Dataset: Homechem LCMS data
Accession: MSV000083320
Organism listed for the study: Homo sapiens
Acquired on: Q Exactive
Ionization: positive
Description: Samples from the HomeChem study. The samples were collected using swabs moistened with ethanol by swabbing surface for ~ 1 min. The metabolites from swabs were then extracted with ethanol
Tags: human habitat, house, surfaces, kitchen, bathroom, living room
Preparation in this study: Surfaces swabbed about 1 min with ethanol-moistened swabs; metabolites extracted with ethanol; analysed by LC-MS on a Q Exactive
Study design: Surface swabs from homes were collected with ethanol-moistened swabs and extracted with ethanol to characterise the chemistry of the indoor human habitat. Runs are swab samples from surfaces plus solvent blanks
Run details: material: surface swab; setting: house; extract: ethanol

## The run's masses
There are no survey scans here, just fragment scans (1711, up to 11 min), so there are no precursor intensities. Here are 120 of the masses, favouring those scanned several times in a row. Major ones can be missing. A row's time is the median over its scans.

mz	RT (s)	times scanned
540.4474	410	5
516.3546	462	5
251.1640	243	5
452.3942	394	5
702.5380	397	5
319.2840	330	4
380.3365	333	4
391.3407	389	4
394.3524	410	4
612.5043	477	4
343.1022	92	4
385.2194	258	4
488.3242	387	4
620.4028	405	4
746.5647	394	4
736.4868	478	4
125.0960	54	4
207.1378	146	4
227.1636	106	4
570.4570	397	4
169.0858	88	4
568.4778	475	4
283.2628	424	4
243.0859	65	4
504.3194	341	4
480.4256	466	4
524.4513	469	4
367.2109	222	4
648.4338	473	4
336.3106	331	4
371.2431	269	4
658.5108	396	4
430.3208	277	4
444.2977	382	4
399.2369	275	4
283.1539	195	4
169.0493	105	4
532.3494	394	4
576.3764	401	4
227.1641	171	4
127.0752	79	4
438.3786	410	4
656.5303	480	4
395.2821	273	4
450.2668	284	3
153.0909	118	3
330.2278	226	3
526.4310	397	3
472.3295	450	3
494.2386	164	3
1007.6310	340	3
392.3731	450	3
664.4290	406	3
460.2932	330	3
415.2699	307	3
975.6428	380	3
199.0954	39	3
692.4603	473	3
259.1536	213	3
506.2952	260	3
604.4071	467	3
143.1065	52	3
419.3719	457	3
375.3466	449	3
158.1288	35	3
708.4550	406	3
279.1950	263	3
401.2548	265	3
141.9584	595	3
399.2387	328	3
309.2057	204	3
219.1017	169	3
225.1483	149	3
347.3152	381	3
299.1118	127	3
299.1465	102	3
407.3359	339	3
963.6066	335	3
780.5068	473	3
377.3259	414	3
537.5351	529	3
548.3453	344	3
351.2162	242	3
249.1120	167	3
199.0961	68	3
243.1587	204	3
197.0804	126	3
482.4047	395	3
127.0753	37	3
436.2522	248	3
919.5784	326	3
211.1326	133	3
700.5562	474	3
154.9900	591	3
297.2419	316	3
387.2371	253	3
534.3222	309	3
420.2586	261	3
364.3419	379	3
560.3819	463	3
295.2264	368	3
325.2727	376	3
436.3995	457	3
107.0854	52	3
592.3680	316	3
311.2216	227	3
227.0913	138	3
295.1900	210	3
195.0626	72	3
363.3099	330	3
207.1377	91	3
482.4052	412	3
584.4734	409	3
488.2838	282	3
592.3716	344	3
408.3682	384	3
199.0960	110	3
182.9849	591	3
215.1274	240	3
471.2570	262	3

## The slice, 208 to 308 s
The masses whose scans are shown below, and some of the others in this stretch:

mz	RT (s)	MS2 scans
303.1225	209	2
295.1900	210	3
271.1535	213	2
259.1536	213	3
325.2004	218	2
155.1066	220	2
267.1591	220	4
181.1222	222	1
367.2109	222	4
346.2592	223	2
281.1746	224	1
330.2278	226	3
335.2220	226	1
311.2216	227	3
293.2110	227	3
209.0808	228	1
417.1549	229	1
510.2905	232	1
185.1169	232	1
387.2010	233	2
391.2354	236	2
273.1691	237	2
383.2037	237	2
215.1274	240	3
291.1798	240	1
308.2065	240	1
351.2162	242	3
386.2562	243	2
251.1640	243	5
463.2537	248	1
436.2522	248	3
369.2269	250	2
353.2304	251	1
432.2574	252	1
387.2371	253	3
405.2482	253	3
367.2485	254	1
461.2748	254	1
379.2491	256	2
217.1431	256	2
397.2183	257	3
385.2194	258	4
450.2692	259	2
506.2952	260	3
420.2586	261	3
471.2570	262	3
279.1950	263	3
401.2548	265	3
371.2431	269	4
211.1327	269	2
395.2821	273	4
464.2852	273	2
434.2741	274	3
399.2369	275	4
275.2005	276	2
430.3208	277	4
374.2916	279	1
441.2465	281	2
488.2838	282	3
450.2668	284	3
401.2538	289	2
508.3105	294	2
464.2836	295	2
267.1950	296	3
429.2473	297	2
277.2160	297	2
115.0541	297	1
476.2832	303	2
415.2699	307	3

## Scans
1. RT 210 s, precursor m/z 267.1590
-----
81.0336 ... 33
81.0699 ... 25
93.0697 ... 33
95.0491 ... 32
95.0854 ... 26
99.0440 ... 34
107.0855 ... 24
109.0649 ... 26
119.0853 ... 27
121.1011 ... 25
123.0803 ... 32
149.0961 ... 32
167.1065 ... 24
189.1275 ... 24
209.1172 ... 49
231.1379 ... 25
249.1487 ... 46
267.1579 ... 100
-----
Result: The ion is C15H23O4+.
Annotated peaks: 81.0336 C5H5O+; 81.0699 C6H9+; 93.0697 C7H9+; 95.0491 C6H7O+; 95.0854 C7H11+; 99.0440 C5H7O2+; 107.0855 C8H11+; 109.0649 C7H9O+; 119.0853 C9H11+; 121.1011 C9H13+; 123.0803 C8H11O+; 149.0961 C10H13O+; 167.1065 C10H15O2+; 189.1275 C13H17O+ (C2H6O3 lost); 209.1172 C12H17O3+ (C3H6O lost); 231.1379 C15H19O2+ (2 H2O lost); 249.1487 C15H21O3+ (H2O lost); 267.1579 C15H23O4+ (precursor)

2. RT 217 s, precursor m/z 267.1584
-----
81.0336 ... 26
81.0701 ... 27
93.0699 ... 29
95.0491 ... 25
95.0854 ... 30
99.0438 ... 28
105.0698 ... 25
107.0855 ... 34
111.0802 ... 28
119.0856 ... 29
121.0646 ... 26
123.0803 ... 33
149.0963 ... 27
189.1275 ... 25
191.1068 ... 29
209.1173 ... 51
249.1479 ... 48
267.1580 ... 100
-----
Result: The ion is C15H23O4+.
Annotated peaks: 81.0336 C5H5O+; 81.0701 C6H9+; 93.0699 C7H9+; 95.0491 C6H7O+; 95.0854 C7H11+; 99.0438 C5H7O2+; 105.0698 C8H9+; 107.0855 C8H11+; 111.0802 C7H11O+; 119.0856 C9H11+; 121.0646 C8H9O+; 123.0803 C8H11O+; 149.0963 C10H13O+; 189.1275 C13H17O+ (C2H6O3 lost); 191.1068 C12H15O2+ (C3H8O2 lost); 209.1173 C12H17O3+ (C3H6O lost); 249.1479 C15H21O3+ (H2O lost); 267.1580 C15H23O4+ (precursor)

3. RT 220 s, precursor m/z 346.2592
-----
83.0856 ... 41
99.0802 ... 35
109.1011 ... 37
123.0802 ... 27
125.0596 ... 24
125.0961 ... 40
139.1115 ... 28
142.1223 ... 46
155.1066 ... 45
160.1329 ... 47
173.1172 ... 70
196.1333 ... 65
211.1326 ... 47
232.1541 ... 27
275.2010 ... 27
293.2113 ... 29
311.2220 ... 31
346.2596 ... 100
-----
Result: Ion formula probably C18H36NO5+.
Annotated peaks: 83.0856 C6H11+; 99.0802 C6H11O+; 109.1011 C8H13+; 123.0802 C8H11O+; 125.0596 C7H9O2+; 139.1115 C9H15O+; 155.1066 C9H15O2+; 160.1329 C8H18NO2+; 173.1172 C9H17O3+; 232.1541 C11H22NO4+; 275.2010 C18H27O2+; 293.2113 C18H29O3+ (2 H2O + NH3 lost); 311.2220 C18H31O4+ (H2O + NH3 lost); 346.2596 C18H36NO5+ (precursor)

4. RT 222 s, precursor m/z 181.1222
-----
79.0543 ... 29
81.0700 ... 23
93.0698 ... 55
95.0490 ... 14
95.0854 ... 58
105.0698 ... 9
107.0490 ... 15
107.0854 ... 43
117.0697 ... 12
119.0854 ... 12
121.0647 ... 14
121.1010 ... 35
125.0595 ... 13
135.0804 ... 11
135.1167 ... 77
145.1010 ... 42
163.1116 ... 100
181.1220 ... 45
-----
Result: C11H16O2, [M+H]+: Dihydroactinidiolide or an isomer (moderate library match). CC1(C)CCCC2(C)OC(=O)C=C12.
Annotated peaks: 79.0543 C6H7+; 81.0700 C6H9+; 93.0698 C7H9+ (C4H8O2 lost); 95.0854 C7H11+ (C4H6O2 lost); 105.0698 C8H9+ (C3H8O2 lost); 107.0490 C7H7O+ (C4H10O lost); 107.0854 C8H11+ (C3H6O2 lost); 119.0854 C9H11+ (C2H6O2 lost); 121.0647 C8H9O+ (C3H8O lost); 121.1010 C9H13+ (C2H4O2 lost); 125.0595 C7H9O2+ (C4H8 lost); 135.1167 C10H15+ (CH2O2 lost); 145.1010 C11H13+ (2 H2O lost); 163.1116 C11H15O+ (H2O lost); 181.1220 C11H17O2+ (precursor)

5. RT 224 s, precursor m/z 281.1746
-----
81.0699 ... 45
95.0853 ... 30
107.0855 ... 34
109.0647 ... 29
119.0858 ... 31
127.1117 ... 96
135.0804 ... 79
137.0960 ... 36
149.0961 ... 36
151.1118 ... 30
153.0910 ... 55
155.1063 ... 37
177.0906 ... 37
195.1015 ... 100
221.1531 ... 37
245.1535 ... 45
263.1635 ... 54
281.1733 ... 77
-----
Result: The ion is C16H25O4+.
Annotated peaks: 81.0699 C6H9+; 95.0853 C7H11+; 107.0855 C8H11+; 109.0647 C7H9O+; 119.0858 C9H11+; 127.1117 C8H15O+; 137.0960 C9H13O+; 149.0961 C10H13O+; 151.1118 C10H15O+; 153.0910 C9H13O2+; 155.1063 C9H15O2+; 177.0906 C11H13O2+; 195.1015 C11H15O3+ (C5H10O lost); 221.1531 C14H21O2+ (C2H4O2 lost); 245.1535 C16H21O2+ (2 H2O lost); 263.1635 C16H23O3+ (H2O lost); 281.1733 C16H25O4+ (precursor)

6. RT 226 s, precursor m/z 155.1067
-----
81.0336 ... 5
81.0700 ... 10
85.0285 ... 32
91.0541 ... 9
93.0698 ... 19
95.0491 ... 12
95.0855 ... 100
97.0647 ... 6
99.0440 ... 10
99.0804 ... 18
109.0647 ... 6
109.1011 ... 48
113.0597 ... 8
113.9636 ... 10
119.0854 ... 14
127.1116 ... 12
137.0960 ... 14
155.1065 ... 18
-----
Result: The ion is C9H15O2+.
Annotated peaks: 81.0336 C5H5O+ (C4H10O lost); 81.0700 C6H9+ (C3H6O2 lost); 85.0285 C4H5O2+ (C5H10 lost); 91.0541 C7H7+; 93.0698 C7H9+ (C2H6O2 lost); 95.0491 C6H7O+ (C3H8O lost); 95.0855 C7H11+ (C2H4O2 lost); 97.0647 C6H9O+ (C3H6O lost); 99.0440 C5H7O2+ (C4H8 lost); 99.0804 C6H11O+ (C3H4O lost); 109.0647 C7H9O+ (C2H6O lost); 109.1011 C8H13+ (CH2O2 lost); 113.0597 C6H9O2+ (C3H6 lost); 119.0854 C9H11+ (2 H2O lost); 127.1116 C8H15O+ (CO lost); 137.0960 C9H13O+ (H2O lost); 155.1065 C9H15O2+ (precursor)

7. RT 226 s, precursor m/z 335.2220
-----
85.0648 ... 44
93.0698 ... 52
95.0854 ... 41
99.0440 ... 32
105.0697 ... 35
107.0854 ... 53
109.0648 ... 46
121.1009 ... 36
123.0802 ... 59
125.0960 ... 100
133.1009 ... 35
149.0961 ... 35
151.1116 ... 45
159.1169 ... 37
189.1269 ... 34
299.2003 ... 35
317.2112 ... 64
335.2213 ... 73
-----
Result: The ion is C20H31O4+.
Annotated peaks: 85.0648 C5H9O+; 93.0698 C7H9+; 95.0854 C7H11+; 99.0440 C5H7O2+; 105.0697 C8H9+; 107.0854 C8H11+; 109.0648 C7H9O+; 121.1009 C9H13+; 123.0802 C8H11O+; 133.1009 C10H13+; 149.0961 C10H13O+; 151.1116 C10H15O+; 159.1169 C12H15+; 189.1269 C13H17O+; 299.2003 C20H27O2+ (2 H2O lost); 317.2112 C20H29O3+ (H2O lost); 335.2213 C20H31O4+ (precursor)

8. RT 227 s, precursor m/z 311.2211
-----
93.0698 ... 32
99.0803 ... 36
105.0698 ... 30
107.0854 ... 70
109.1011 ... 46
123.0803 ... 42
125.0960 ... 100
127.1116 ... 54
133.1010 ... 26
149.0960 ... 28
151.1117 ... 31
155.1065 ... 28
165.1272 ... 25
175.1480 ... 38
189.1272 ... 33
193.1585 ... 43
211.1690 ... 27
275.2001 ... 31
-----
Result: The ion is C18H31O4+.
Annotated peaks: 93.0698 C7H9+; 99.0803 C6H11O+; 105.0698 C8H9+; 107.0854 C8H11+; 109.1011 C8H13+; 123.0803 C8H11O+; 127.1116 C8H15O+; 133.1010 C10H13+; 149.0960 C10H13O+; 151.1117 C10H15O+; 155.1065 C9H15O2+; 165.1272 C11H17O+; 175.1480 C13H19+; 193.1585 C13H21O+; 211.1690 C13H23O2+; 275.2001 C18H27O2+ (2 H2O lost)

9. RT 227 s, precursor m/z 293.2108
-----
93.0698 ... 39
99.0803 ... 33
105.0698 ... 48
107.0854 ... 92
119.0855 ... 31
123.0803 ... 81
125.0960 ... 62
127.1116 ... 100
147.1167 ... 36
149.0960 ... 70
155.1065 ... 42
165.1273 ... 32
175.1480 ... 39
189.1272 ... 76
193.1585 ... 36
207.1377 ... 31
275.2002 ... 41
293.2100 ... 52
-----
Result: The ion is C18H29O3+.
Annotated peaks: 93.0698 C7H9+; 99.0803 C6H11O+; 105.0698 C8H9+; 107.0854 C8H11+; 119.0855 C9H11+; 123.0803 C8H11O+; 127.1116 C8H15O+; 147.1167 C11H15+; 149.0960 C10H13O+; 155.1065 C9H15O2+; 165.1273 C11H17O+; 175.1480 C13H19+; 189.1272 C13H17O+; 193.1585 C13H21O+; 207.1377 C13H19O2+ (C5H10O lost); 275.2002 C18H27O2+ (H2O lost); 293.2100 C18H29O3+ (precursor)

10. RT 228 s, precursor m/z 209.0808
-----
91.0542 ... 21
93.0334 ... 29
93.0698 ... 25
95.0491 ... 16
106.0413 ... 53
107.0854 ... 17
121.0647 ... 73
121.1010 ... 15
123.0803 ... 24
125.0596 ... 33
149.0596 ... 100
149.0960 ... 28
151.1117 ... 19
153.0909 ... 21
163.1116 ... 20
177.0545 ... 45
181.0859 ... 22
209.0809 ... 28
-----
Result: The ion is C11H13O4+.
Annotated peaks: 91.0542 C7H7+; 93.0334 C6H5O+; 93.0698 C7H9+; 95.0491 C6H7O+; 106.0413 C7H6O+•; 107.0854 C8H11+; 121.0647 C8H9O+ (C3H4O3 lost); 121.1010 C9H13+ (C2O4 lost); 123.0803 C8H11O+ (C3H2O3 lost); 125.0596 C7H9O2+ (C4H4O2 lost); 149.0596 C9H9O2+ (C2H4O2 lost); 153.0909 C9H13O2+ (C2O2 lost); 177.0545 C10H9O3+ (CH4O lost); 181.0859 C10H13O3+ (CO lost); 209.0809 C11H13O4+ (precursor)

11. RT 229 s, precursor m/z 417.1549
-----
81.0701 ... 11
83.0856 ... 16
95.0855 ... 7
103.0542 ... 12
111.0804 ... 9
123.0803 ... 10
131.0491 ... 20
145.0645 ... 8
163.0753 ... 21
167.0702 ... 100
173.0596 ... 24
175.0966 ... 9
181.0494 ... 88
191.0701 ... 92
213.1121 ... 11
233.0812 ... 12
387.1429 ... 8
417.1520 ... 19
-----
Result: The ion is C22H25O8+. Class: Furanoid lignans.
Annotated peaks: 81.0701 C6H9+; 83.0856 C6H11+; 95.0855 C7H11+; 103.0542 C8H7+; 111.0804 C7H11O+; 123.0803 C8H11O+; 131.0491 C9H7O+; 145.0645 C10H9O+; 163.0753 C10H11O2+; 167.0702 C9H11O3+; 173.0596 C11H9O2+; 175.0966 C8H15O4+; 181.0494 C9H9O4+; 191.0701 C11H11O3+; 213.1121 C11H17O4+; 233.0812 C13H13O4+; 387.1429 C21H23O7+ (CH2O lost); 417.1520 C22H25O8+ (precursor)

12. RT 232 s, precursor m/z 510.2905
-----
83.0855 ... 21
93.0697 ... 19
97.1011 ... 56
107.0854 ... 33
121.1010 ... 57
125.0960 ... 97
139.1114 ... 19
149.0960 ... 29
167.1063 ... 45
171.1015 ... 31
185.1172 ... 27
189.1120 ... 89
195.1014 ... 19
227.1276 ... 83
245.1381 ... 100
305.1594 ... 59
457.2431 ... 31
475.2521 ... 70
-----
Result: Ion C23H44NO11+, likely [M+NH4]+ of C23H40O11; structure open.
Annotated peaks: 83.0855 C6H11+; 93.0697 C7H9+; 97.1011 C7H13+; 107.0854 C8H11+; 121.1010 C9H13+; 139.1114 C9H15O+; 149.0960 C10H13O+; 167.1063 C10H15O2+; 171.1015 C9H15O3+; 185.1172 C10H17O3+; 189.1120 C9H17O4+; 195.1014 C11H15O3+; 227.1276 C12H19O4+; 245.1381 C12H21O5+; 305.1594 C14H25O7+; 457.2431 C23H37O9+ (2 H2O + NH3 lost); 475.2521 C23H39O10+ (H2O + NH3 lost)

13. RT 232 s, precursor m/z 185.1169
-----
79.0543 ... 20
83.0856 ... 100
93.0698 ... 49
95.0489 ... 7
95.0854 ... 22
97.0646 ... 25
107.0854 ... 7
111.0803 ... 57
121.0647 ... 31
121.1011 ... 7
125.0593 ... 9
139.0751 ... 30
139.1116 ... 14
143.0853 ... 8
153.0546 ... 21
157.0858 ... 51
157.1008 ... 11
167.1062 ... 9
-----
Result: The ion is C10H17O3+. Possibly formed in the source.
Annotated peaks: 79.0543 C6H7+; 83.0856 C6H11+; 93.0698 C7H9+ (C3H8O3 lost); 95.0489 C6H7O+ (C4H10O2 lost); 95.0854 C7H11+ (C3H6O3 lost); 97.0646 C6H9O+ (C4H8O2 lost); 107.0854 C8H11+ (C2H6O3 lost); 111.0803 C7H11O+ (C3H6O2 lost); 121.0647 C8H9O+; 121.1011 C9H13+ (CH2O2 + H2O lost); 125.0593 C7H9O2+ (C3H8O lost); 139.0751 C8H11O2+ (C2H6O lost); 139.1116 C9H15O+ (CH2O2 lost); 157.0858 C8H13O3+ (C2H4 lost); 167.1062 C10H15O2+ (H2O lost)

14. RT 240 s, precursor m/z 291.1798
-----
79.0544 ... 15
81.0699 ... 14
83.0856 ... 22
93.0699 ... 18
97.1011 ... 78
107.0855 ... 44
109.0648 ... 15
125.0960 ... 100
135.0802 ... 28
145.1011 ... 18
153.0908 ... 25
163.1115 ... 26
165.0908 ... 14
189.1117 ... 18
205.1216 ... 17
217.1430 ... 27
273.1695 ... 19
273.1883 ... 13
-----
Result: Ion C14H27O6+, likely [M+H]+ of C14H26O6; structure open.
Annotated peaks: 79.0544 C6H7+; 81.0699 C6H9+; 83.0856 C6H11+; 93.0699 C7H9+; 97.1011 C7H13+; 107.0855 C8H11+; 109.0648 C7H9O+; 145.1011 C11H13+; 153.0908 C9H13O2+; 163.1115 C11H15O+; 189.1117 C9H17O4+; 205.1216 C13H17O2+; 217.1430 C11H21O4+ (C3H6O2 lost); 273.1695 C14H25O5+ (H2O lost)
Possible structures for C14H26O6 [M+H]+ (probability): 9-O-(2,3-dihydroxypropyl) 1-O-ethyl nonanedioate, CCOC(=O)CCCCCCCC(=O)OCC(O)CO (in silico) 18%; none of these 82%

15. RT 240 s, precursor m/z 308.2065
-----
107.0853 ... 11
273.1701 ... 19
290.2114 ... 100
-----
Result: The ion is C14H30NO6+. This ion alone may not settle the call.

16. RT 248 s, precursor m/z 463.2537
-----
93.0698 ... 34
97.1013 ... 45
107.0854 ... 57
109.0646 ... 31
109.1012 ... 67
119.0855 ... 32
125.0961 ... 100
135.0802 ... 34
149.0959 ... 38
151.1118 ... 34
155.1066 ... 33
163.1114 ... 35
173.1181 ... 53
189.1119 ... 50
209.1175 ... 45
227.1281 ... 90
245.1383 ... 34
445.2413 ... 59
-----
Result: Ion formula probably C22H39O10+. This ion alone may not settle the call.
Annotated peaks: 93.0698 C7H9+; 97.1013 C7H13+; 107.0854 C8H11+; 109.0646 C7H9O+; 109.1012 C8H13+; 119.0855 C9H11+; 149.0959 C10H13O+; 151.1118 C10H15O+; 155.1066 C9H15O2+; 163.1114 C11H15O+; 189.1119 C9H17O4+; 209.1175 C12H17O3+; 227.1281 C12H19O4+; 245.1383 C12H21O5+; 445.2413 C22H37O9+ (H2O lost)

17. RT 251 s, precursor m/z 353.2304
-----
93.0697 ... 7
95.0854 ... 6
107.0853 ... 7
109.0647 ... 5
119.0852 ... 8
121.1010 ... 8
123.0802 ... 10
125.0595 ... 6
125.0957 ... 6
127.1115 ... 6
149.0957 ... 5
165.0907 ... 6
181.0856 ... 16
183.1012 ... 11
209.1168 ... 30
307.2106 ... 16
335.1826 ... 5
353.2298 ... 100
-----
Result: The ion is C20H33O5+. This ion alone may not settle the call.
Annotated peaks: 93.0697 C7H9+; 95.0854 C7H11+; 107.0853 C8H11+; 109.0647 C7H9O+; 119.0852 C9H11+; 121.1010 C9H13+; 123.0802 C8H11O+; 125.0595 C7H9O2+; 127.1115 C8H15O+; 149.0957 C10H13O+; 165.0907 C10H13O2+; 181.0856 C10H13O3+; 183.1012 C10H15O3+; 209.1168 C12H17O3+; 353.2298 C20H33O5+ (precursor)

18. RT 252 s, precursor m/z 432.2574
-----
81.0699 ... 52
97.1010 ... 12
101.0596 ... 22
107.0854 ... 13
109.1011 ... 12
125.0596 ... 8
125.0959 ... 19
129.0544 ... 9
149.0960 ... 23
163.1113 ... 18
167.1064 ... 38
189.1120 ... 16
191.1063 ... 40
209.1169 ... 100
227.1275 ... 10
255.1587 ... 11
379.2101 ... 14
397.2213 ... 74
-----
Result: Ion C21H38NO8+, likely [M+NH4]+ of C21H34O8; structure open.
Annotated peaks: 81.0699 C6H9+; 97.1010 C7H13+; 101.0596 C5H9O2+; 107.0854 C8H11+; 109.1011 C8H13+; 125.0596 C7H9O2+; 129.0544 C6H9O3+; 149.0960 C10H13O+; 163.1113 C11H15O+; 167.1064 C10H15O2+; 189.1120 C9H17O4+; 191.1063 C12H15O2+; 209.1169 C12H17O3+; 227.1275 C12H19O4+; 255.1587 C14H23O4+; 379.2101 C21H31O6+ (2 H2O + NH3 lost); 397.2213 C21H33O7+ (H2O + NH3 lost)

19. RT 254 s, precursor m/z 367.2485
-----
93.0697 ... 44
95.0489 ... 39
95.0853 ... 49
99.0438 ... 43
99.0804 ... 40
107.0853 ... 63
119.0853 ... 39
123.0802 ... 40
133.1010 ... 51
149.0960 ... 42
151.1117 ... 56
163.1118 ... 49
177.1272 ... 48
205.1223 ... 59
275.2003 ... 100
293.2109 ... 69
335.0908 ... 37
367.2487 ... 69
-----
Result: Ion formula probably C21H35O5+.
Annotated peaks: 93.0697 C7H9+; 95.0489 C6H7O+; 95.0853 C7H11+; 99.0438 C5H7O2+; 99.0804 C6H11O+; 107.0853 C8H11+; 119.0853 C9H11+; 123.0802 C8H11O+; 133.1010 C10H13+; 149.0960 C10H13O+; 151.1117 C10H15O+; 163.1118 C11H15O+; 177.1272 C12H17O+; 205.1223 C13H17O2+; 275.2003 C18H27O2+ (C3H8O3 lost); 293.2109 C18H29O3+ (C3H6O2 lost); 367.2487 C21H35O5+ (precursor)

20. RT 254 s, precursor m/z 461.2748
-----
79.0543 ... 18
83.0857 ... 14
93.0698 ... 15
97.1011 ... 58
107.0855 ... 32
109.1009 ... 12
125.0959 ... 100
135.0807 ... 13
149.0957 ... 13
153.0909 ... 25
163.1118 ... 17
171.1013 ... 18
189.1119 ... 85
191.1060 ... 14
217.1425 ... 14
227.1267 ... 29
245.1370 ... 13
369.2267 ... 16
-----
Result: Ion C23H41O9+, likely [M+H]+ of C23H40O9; structure open.
Annotated peaks: 79.0543 C6H7+; 83.0857 C6H11+; 93.0698 C7H9+; 97.1011 C7H13+; 107.0855 C8H11+; 109.1009 C8H13+; 149.0957 C10H13O+; 153.0909 C9H13O2+; 163.1118 C11H15O+; 171.1013 C9H15O3+; 189.1119 C9H17O4+; 191.1060 C12H15O2+; 217.1425 C11H21O4+; 227.1267 C12H19O4+; 369.2267 C20H33O6+ (C3H8O3 lost)

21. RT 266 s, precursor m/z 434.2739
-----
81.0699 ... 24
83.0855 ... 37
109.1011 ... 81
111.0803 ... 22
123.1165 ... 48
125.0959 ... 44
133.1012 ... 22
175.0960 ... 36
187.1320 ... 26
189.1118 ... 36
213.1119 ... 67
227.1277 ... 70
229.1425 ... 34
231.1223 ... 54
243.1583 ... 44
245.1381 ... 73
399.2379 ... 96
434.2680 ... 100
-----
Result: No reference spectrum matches. Formula candidates: C21H40NO8+ 0.80. If C21H40NO8+: assigned product ions: 399.2379 C21H35O7+, 245.1381 C12H21O5+, 243.1583 C13H23O4+, 231.1223 C11H19O5+, 229.1425 C12H21O4+, 227.1277 C12H19O4+, 213.1119 C11H17O4+, 189.1118 C9H17O4+, 187.1320 C10H19O3+, 175.0960 C8H15O4+, 133.1012 C10H13+, 123.1165 C9H15+, 111.0803 C7H11O+, 109.1011 C8H13+, 83.0855 C6H11+, 81.0699 C6H9+. Losses from the precursor: H2O + NH3 to 399.2379.

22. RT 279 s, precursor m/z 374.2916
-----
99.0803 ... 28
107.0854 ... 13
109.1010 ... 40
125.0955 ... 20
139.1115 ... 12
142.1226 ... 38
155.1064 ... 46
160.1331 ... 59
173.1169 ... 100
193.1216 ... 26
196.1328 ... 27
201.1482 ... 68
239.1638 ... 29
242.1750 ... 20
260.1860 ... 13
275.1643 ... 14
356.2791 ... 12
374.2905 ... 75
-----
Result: Ion formula probably C20H40NO5+.
Annotated peaks: 99.0803 C6H11O+; 107.0854 C8H11+; 109.1010 C8H13+; 139.1115 C9H15O+; 142.1226 C8H16NO+; 155.1064 C9H15O2+; 160.1331 C8H18NO2+; 173.1169 C9H17O3+; 193.1216 C12H17O2+; 196.1328 C11H18NO2+; 201.1482 C11H21O3+; 242.1750 C13H24NO3+; 260.1860 C13H26NO4+; 356.2791 C20H38NO4+ (H2O lost); 374.2905 C20H40NO5+ (precursor)

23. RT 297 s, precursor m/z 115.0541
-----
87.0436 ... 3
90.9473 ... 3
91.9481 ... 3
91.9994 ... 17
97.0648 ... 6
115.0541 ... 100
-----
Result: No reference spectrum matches. No confident formula.

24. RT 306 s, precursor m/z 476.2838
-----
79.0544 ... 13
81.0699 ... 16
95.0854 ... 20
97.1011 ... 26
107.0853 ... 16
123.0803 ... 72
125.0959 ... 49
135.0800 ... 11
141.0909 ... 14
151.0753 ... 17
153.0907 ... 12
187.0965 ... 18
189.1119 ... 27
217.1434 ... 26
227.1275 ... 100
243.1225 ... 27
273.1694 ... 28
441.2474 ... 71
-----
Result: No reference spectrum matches. Formula candidates: C23H42NO9+ 0.39. Losses from the precursor: H2O + NH3 to 441.2474. Low-mass fragments fit 141.0909 C8H13O2+, 123.0803 C8H11O+, 107.0853 C8H11+, 97.1011 C7H13+, 95.0854 C7H11+, 81.0699 C6H9+, 79.0544 C6H7+.

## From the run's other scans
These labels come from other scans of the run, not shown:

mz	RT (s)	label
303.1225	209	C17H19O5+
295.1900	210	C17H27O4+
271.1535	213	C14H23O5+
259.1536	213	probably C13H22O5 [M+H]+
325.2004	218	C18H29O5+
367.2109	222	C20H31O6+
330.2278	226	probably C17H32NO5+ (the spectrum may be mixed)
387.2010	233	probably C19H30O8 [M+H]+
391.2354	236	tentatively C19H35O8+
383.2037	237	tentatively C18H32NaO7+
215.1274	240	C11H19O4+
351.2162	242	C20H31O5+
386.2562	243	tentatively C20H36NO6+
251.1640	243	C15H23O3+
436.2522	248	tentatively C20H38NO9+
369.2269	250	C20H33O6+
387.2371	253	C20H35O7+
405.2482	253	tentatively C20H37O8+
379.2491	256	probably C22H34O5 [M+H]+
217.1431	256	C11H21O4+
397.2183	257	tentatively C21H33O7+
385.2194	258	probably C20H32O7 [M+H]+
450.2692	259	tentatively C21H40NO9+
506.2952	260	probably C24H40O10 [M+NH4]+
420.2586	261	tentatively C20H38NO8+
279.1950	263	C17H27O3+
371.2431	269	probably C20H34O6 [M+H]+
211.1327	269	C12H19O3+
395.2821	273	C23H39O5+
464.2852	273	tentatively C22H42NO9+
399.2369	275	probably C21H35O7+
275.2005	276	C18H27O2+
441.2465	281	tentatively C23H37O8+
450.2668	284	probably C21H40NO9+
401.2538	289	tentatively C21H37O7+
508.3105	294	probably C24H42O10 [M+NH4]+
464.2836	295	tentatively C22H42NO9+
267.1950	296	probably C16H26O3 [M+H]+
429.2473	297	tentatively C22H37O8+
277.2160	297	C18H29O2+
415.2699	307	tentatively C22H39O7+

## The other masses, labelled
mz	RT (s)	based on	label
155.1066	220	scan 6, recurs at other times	C9H15O2+ (perhaps background, or a peak's tail)
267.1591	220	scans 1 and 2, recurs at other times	C15H23O4+ (perhaps background, or a peak's tail)
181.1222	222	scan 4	tentatively Dihydroactinidiolide or an isomer, C11H16O2 [M+H]+
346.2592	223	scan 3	tentatively C18H36NO5+
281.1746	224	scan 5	C16H25O4+
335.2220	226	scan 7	C20H31O4+
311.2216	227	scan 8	C18H31O4+
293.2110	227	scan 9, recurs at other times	C18H29O3+ (perhaps background, or a peak's tail)
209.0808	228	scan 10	C11H13O4+
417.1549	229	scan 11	C22H25O8+
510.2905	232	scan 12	probably C23H40O11 [M+NH4]+
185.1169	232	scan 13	C10H17O3+
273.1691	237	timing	probably [M+H-H2O]+ of the molecule that gives 291.1798 (C14H26O6)
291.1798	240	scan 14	probably C14H26O6 [M+H]+
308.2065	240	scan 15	probably C14H30NO6+
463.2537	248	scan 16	tentatively C22H39O10+
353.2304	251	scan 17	probably C20H33O5+
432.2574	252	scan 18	probably C21H34O8 [M+NH4]+
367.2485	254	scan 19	tentatively C21H35O5+
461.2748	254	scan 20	probably C23H40O9 [M+H]+
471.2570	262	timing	probably [M+H-H2O]+ of the molecule that gives 506.2952 (C24H40O10)
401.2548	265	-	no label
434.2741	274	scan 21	no label
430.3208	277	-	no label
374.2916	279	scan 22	tentatively C20H40NO5+
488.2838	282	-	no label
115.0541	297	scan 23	no label
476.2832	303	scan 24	no label

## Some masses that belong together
- At 240 s, 2 masses probably come from one molecule, C14H26O6: 291.1798 [M+H]+ and 273.1691 [M+H-H2O]+.
- At 260 s, 2 masses probably come from one molecule, C24H40O10: 506.2952 [M+NH4]+ and 471.2570 [M+H-H2O]+.